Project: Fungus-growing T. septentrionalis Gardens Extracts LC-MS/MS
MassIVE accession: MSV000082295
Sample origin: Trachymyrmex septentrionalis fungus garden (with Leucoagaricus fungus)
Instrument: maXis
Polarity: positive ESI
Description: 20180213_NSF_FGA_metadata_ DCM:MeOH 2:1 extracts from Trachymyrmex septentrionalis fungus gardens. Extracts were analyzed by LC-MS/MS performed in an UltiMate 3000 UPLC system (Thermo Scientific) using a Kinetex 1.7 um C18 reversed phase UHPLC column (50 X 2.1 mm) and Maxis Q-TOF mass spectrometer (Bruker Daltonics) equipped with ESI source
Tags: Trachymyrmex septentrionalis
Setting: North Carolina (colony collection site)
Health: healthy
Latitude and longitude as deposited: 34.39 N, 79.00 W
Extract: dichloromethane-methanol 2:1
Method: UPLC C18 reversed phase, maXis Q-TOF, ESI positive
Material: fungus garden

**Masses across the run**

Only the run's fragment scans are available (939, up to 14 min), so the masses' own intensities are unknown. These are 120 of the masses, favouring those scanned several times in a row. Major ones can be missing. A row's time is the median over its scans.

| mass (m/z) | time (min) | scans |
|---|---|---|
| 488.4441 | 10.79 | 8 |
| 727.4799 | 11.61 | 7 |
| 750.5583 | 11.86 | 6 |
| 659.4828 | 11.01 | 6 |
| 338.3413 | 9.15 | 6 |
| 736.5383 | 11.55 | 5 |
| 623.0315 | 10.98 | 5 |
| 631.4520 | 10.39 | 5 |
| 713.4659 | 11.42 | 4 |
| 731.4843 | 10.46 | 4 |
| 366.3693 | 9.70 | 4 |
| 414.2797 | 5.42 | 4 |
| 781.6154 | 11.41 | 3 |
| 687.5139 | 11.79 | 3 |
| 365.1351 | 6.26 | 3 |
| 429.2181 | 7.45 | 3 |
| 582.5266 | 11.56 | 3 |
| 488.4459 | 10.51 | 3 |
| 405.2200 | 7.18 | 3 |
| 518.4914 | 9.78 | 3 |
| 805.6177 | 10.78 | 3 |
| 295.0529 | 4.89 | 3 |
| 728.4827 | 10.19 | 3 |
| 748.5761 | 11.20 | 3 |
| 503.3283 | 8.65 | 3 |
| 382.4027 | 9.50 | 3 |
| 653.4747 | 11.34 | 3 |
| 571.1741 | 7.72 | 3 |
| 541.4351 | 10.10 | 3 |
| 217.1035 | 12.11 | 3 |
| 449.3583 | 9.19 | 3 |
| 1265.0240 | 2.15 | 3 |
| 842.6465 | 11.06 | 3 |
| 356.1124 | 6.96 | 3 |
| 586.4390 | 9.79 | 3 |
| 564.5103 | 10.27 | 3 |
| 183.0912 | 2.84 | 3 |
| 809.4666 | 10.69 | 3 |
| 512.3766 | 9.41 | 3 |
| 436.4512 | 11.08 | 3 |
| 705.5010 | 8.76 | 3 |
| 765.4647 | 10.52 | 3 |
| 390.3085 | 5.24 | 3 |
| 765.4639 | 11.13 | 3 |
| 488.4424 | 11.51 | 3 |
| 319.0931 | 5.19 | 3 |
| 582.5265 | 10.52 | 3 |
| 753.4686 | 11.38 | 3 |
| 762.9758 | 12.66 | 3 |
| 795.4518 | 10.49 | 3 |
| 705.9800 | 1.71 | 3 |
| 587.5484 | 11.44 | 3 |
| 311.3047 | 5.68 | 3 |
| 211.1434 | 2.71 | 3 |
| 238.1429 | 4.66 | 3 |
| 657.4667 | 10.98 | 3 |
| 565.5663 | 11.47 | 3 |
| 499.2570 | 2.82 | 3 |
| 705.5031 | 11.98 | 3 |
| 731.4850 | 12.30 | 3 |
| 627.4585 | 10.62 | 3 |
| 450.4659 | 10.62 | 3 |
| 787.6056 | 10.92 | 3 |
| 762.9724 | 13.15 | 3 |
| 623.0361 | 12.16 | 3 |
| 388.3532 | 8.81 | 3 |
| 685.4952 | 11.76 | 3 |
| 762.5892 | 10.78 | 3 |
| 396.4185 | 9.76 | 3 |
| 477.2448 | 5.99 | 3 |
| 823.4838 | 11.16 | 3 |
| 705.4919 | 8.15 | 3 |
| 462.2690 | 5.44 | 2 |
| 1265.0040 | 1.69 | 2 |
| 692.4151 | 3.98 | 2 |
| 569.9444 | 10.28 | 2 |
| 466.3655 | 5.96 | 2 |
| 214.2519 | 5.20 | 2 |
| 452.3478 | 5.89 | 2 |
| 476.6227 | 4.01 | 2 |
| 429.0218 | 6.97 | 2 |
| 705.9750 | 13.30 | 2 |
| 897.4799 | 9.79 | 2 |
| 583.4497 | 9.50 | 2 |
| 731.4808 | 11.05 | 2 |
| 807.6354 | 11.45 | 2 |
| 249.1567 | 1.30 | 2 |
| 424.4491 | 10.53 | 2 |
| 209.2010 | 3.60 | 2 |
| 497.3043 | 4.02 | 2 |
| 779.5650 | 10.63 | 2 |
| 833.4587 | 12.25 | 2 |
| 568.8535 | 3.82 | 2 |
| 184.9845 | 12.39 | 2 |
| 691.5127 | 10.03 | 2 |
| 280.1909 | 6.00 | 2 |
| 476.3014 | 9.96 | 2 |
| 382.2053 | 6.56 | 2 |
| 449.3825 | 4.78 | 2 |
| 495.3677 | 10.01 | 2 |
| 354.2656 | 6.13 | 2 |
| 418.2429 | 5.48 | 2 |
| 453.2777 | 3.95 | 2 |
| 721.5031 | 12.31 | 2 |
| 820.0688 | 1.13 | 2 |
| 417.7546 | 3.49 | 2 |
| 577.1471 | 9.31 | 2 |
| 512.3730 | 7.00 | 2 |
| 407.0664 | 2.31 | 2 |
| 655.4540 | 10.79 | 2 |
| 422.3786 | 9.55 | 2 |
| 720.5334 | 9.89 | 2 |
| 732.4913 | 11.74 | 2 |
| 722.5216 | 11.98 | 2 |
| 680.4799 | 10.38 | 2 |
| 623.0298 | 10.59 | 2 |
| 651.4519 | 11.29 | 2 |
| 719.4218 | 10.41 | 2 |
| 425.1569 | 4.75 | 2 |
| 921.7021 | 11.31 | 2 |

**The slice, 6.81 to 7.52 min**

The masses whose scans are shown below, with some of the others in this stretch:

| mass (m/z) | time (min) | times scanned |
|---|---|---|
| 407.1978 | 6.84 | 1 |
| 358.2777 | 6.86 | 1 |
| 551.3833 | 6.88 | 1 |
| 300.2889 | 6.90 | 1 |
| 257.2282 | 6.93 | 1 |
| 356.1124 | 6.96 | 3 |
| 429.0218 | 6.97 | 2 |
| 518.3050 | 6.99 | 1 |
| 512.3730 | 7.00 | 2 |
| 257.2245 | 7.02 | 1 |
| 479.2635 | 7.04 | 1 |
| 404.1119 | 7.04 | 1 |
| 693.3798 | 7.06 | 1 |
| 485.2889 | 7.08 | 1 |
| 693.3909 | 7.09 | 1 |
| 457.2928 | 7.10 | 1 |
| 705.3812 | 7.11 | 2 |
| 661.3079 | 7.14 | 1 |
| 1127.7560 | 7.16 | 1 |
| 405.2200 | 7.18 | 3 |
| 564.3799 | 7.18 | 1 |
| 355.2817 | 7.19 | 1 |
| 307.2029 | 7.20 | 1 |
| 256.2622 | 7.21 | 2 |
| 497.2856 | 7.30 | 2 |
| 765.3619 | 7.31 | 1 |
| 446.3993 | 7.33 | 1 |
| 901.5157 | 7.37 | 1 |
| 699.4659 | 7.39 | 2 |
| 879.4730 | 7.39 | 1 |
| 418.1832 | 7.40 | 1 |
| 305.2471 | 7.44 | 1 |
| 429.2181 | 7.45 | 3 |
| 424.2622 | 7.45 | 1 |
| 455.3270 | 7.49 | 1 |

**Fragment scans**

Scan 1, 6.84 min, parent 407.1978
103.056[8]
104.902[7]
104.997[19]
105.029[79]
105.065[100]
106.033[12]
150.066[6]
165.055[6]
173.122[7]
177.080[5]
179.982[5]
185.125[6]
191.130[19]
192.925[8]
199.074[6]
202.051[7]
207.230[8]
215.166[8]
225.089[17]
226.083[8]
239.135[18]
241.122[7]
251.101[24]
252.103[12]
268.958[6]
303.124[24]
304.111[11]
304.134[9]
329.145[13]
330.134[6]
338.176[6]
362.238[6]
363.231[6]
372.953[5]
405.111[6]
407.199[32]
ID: Best ion formula, uncertain: C29H27O2+. A better scan would help confirm this. Much of the strong signal is not assigned to this ion.

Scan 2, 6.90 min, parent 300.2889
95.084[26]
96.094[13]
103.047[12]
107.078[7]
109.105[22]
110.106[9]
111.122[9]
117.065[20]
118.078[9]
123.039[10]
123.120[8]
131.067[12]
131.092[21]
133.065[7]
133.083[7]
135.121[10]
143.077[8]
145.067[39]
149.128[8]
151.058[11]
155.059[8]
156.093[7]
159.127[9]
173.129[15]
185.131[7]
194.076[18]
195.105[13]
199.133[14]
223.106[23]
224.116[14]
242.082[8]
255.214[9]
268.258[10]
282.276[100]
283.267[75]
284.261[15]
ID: The ion is C18H38NO2+. Much of the strong signal is not assigned to this ion.

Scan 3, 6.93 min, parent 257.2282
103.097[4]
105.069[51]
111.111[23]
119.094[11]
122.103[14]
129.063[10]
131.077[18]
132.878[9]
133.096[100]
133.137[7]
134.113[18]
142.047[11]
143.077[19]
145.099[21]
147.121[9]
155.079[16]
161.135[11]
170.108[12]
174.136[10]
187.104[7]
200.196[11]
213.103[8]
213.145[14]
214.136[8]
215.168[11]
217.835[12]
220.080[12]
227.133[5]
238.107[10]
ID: Best ion formula, uncertain: C19H29+. Possibly formed in the source. Much of the strong signal is not assigned to this ion.

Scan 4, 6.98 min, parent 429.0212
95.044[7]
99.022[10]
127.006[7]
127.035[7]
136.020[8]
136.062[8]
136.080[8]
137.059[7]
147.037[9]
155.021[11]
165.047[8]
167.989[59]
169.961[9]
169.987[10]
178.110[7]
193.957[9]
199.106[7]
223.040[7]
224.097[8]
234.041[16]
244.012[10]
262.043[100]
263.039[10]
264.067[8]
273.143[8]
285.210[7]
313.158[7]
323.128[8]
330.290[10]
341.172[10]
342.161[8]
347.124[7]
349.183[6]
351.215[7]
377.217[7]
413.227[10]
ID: Ranked ion formulas (unconfirmed): C10H15N4O11P2+ 0.12. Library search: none.

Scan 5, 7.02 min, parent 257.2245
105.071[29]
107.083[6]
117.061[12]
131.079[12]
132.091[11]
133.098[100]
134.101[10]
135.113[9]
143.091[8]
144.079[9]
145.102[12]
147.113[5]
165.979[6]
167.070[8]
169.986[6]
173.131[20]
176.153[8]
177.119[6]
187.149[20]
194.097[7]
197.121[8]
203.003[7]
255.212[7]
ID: Best ion formula, uncertain: C19H29+. Possibly formed in the source. Much of the strong signal is not assigned to this ion.

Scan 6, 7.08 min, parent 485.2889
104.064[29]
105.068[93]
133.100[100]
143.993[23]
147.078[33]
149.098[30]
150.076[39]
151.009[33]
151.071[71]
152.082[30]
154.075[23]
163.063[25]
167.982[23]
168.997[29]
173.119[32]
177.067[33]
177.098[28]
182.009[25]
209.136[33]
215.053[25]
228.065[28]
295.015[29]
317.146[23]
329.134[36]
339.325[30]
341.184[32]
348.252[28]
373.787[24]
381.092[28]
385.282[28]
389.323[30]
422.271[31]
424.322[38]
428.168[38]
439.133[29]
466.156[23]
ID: Best ion formula, uncertain: C29H41O6+. A better scan would help confirm this. Much of the strong signal is not assigned to this ion.

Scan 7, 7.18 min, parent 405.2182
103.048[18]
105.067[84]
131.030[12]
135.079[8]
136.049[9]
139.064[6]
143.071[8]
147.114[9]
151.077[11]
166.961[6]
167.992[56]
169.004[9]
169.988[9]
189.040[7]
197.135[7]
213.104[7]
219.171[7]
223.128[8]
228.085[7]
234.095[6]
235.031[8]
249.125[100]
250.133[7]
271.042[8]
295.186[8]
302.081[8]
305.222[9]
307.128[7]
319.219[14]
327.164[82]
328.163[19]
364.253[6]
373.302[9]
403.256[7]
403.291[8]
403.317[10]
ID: Best ion formula, uncertain: C30H29O+. A better scan would help confirm this. Much of the strong signal is not assigned to this ion.

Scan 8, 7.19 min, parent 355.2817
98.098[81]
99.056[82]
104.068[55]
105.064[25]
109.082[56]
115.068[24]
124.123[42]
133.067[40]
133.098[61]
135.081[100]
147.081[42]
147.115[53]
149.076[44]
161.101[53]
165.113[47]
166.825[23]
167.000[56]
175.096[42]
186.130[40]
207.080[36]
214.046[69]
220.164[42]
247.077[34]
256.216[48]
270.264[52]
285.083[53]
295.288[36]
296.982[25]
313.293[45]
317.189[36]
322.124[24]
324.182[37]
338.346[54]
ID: By mass alone: 135.081 C9H11O+, 99.056 C4H7N2O+. Formula: undetermined. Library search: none.

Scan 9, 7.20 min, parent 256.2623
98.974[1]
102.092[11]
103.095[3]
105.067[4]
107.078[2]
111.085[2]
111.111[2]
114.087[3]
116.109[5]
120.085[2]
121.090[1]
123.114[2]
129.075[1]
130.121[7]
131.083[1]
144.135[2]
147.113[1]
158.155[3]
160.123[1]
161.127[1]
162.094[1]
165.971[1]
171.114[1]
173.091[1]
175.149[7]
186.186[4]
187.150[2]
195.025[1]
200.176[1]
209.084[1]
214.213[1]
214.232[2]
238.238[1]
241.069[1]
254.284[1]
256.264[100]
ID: Best ion formula, uncertain: C16H34NO+.

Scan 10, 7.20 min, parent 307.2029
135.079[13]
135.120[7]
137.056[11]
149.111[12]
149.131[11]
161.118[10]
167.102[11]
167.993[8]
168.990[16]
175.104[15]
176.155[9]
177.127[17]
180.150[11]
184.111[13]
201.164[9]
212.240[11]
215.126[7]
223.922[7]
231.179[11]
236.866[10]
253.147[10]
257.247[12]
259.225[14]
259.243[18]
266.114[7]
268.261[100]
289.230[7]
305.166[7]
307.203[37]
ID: Best ion formula, uncertain: C20H28NaO+. Another ion of the same compound would help confirm this. Much of the strong signal is not assigned to this ion.

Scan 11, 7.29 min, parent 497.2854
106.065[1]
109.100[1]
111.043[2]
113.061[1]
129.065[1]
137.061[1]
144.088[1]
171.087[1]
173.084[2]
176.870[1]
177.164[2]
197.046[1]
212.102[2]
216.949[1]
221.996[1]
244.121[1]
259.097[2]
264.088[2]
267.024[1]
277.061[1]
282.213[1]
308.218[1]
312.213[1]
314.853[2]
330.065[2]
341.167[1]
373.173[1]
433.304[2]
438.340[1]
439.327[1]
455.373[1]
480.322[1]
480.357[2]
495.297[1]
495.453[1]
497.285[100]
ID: Best ion formula, uncertain: C28H42NaO6+. Another ion of the same compound would help confirm this.

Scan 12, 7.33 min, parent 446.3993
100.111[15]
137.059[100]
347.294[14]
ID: Best ion formula, uncertain: C29H52NO2+. Estimated probability 0.86.
Chance of each structure for C29H52NO2 [M]+: CCCCCCCCCCCCCCOc1ccc(C[N+](C)(C)C2CCCC2)cc1OC: 14%; something else: 86%
Peak formulas, by exact mass: m/z 100.111 C6H14N+; m/z 137.059 C8H9O2+; m/z 347.294 C23H39O2+

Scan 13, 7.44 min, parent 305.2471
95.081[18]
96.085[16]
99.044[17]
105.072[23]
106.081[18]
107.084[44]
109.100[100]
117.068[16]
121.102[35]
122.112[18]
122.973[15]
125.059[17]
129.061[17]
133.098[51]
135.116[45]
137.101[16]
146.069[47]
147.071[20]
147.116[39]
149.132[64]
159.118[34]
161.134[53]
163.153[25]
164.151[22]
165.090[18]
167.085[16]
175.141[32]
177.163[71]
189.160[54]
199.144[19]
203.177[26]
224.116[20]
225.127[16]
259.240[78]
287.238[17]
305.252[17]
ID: The ion is C20H33O2+. A better scan would help confirm this.

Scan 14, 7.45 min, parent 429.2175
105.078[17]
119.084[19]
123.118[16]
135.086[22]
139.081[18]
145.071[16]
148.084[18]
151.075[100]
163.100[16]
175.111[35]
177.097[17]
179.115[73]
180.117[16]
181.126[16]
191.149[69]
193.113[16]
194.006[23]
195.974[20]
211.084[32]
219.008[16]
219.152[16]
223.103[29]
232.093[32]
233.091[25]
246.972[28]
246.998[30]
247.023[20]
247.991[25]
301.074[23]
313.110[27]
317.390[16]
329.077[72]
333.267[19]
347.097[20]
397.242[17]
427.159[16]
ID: Best ion formula, uncertain: C30H30NaO+. Another ion of the same compound would help confirm this. Much of the strong signal is not assigned to this ion.

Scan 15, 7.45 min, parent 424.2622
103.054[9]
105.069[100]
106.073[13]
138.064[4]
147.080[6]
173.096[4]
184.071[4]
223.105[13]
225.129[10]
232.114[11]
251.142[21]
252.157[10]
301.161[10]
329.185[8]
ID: Likely formula C30H30O ([M+NH4]+, ion C30H34NO+). Estimated probability 0.81.
Chance of each structure for C30H30O [M+NH4]+: 2,4,5-tris(1-phenylethyl)phenol, CC(c1ccccc1)c1cc(C(C)c2ccccc2)c(C(C)c2ccccc2)cc1O: 22%; 2,3,6-tris(1-phenylethyl)phenol, CC(c1ccccc1)c1ccc(C(C)c2ccccc2)c(C(C)c2ccccc2)c1O: 20%; 2,4,6-tris(1-phenylethyl)phenol, CC(c1ccccc1)c1cc(C(C)c2ccccc2)c(O)c(C(C)c2ccccc2)c1: 15%; 2,3,5-tris(1-phenylethyl)phenol, CC(c1ccccc1)c1cc(O)c(C(C)c2ccccc2)c(C(C)c2ccccc2)c1: 6%; 3,4,5-tris(1-phenylethyl)phenol, CC(c1ccccc1)c1cc(O)cc(C(C)c2ccccc2)c1C(C)c1ccccc1: 4%; something else: 33%
Peak formulas, by exact mass: m/z 103.054 C8H7+; m/z 105.069 C8H9+; m/z 147.080 C10H11O+; m/z 173.096 C12H13O+; m/z 225.129 C16H17O+; m/z 232.114 C17H14N+; m/z 251.142 C18H19O+

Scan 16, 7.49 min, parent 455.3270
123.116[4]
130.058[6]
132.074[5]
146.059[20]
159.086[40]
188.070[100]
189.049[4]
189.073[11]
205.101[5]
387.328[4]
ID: Likely formula C28H42N2O3 ([M+H]+, ion C28H43N2O3+). Estimated probability 0.99. Likely class: Carboxylic acids and derivatives.
Peak formulas, by exact mass: m/z 123.116 C9H15+; m/z 146.059 C9H8NO+; m/z 188.070 C11H10NO2+; m/z 205.101 C16H13+; m/z 387.328 C26H43O2+

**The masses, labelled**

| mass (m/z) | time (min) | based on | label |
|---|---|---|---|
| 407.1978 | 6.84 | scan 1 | tentatively C29H27O2+ (the spectrum may be mixed) |
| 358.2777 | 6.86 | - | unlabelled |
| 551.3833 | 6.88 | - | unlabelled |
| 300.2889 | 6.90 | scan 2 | probably C18H38NO2+ (the spectrum may be mixed) |
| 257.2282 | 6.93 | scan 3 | tentatively C19H29+ (the spectrum may be mixed) |
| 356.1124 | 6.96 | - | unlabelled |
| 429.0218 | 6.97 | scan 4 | unlabelled |
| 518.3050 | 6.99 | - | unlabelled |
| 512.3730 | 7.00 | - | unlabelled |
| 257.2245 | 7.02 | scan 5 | tentatively C19H29+ (the spectrum may be mixed) |
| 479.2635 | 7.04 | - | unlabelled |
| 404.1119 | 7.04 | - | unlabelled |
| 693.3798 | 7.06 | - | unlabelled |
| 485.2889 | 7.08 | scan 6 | tentatively C29H41O6+ (the spectrum may be mixed) |
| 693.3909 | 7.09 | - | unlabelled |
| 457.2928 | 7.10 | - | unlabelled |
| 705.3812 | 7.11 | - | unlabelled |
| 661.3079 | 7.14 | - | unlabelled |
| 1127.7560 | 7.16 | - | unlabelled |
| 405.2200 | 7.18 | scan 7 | tentatively C30H29O+ (the spectrum may be mixed) |
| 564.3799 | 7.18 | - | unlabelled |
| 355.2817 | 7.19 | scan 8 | unlabelled |
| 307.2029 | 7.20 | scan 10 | tentatively C20H28NaO+ (the spectrum may be mixed) |
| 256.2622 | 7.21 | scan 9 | tentatively C16H34NO+ |
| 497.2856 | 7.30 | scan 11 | tentatively C28H42NaO6+ |
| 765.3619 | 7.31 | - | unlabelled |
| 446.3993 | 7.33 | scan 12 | tentatively C29H52NO2+ |
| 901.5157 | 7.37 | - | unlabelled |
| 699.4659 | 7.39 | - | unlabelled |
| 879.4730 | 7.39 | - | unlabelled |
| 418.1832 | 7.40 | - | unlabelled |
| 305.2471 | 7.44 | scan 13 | probably C20H33O2+ |
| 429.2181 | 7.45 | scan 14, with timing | probably [M+Na]+ of the molecule that gives 424.2622 (C30H30O) |
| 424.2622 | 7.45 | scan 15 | probably C30H30O [M+NH4]+ |
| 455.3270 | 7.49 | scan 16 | probably C28H42N2O3 [M+H]+ |

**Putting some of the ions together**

- At 7.45 min, 2 masses probably come from one molecule, C30H30O: 424.2622 [M+NH4]+ and 429.2181 [M+Na]+.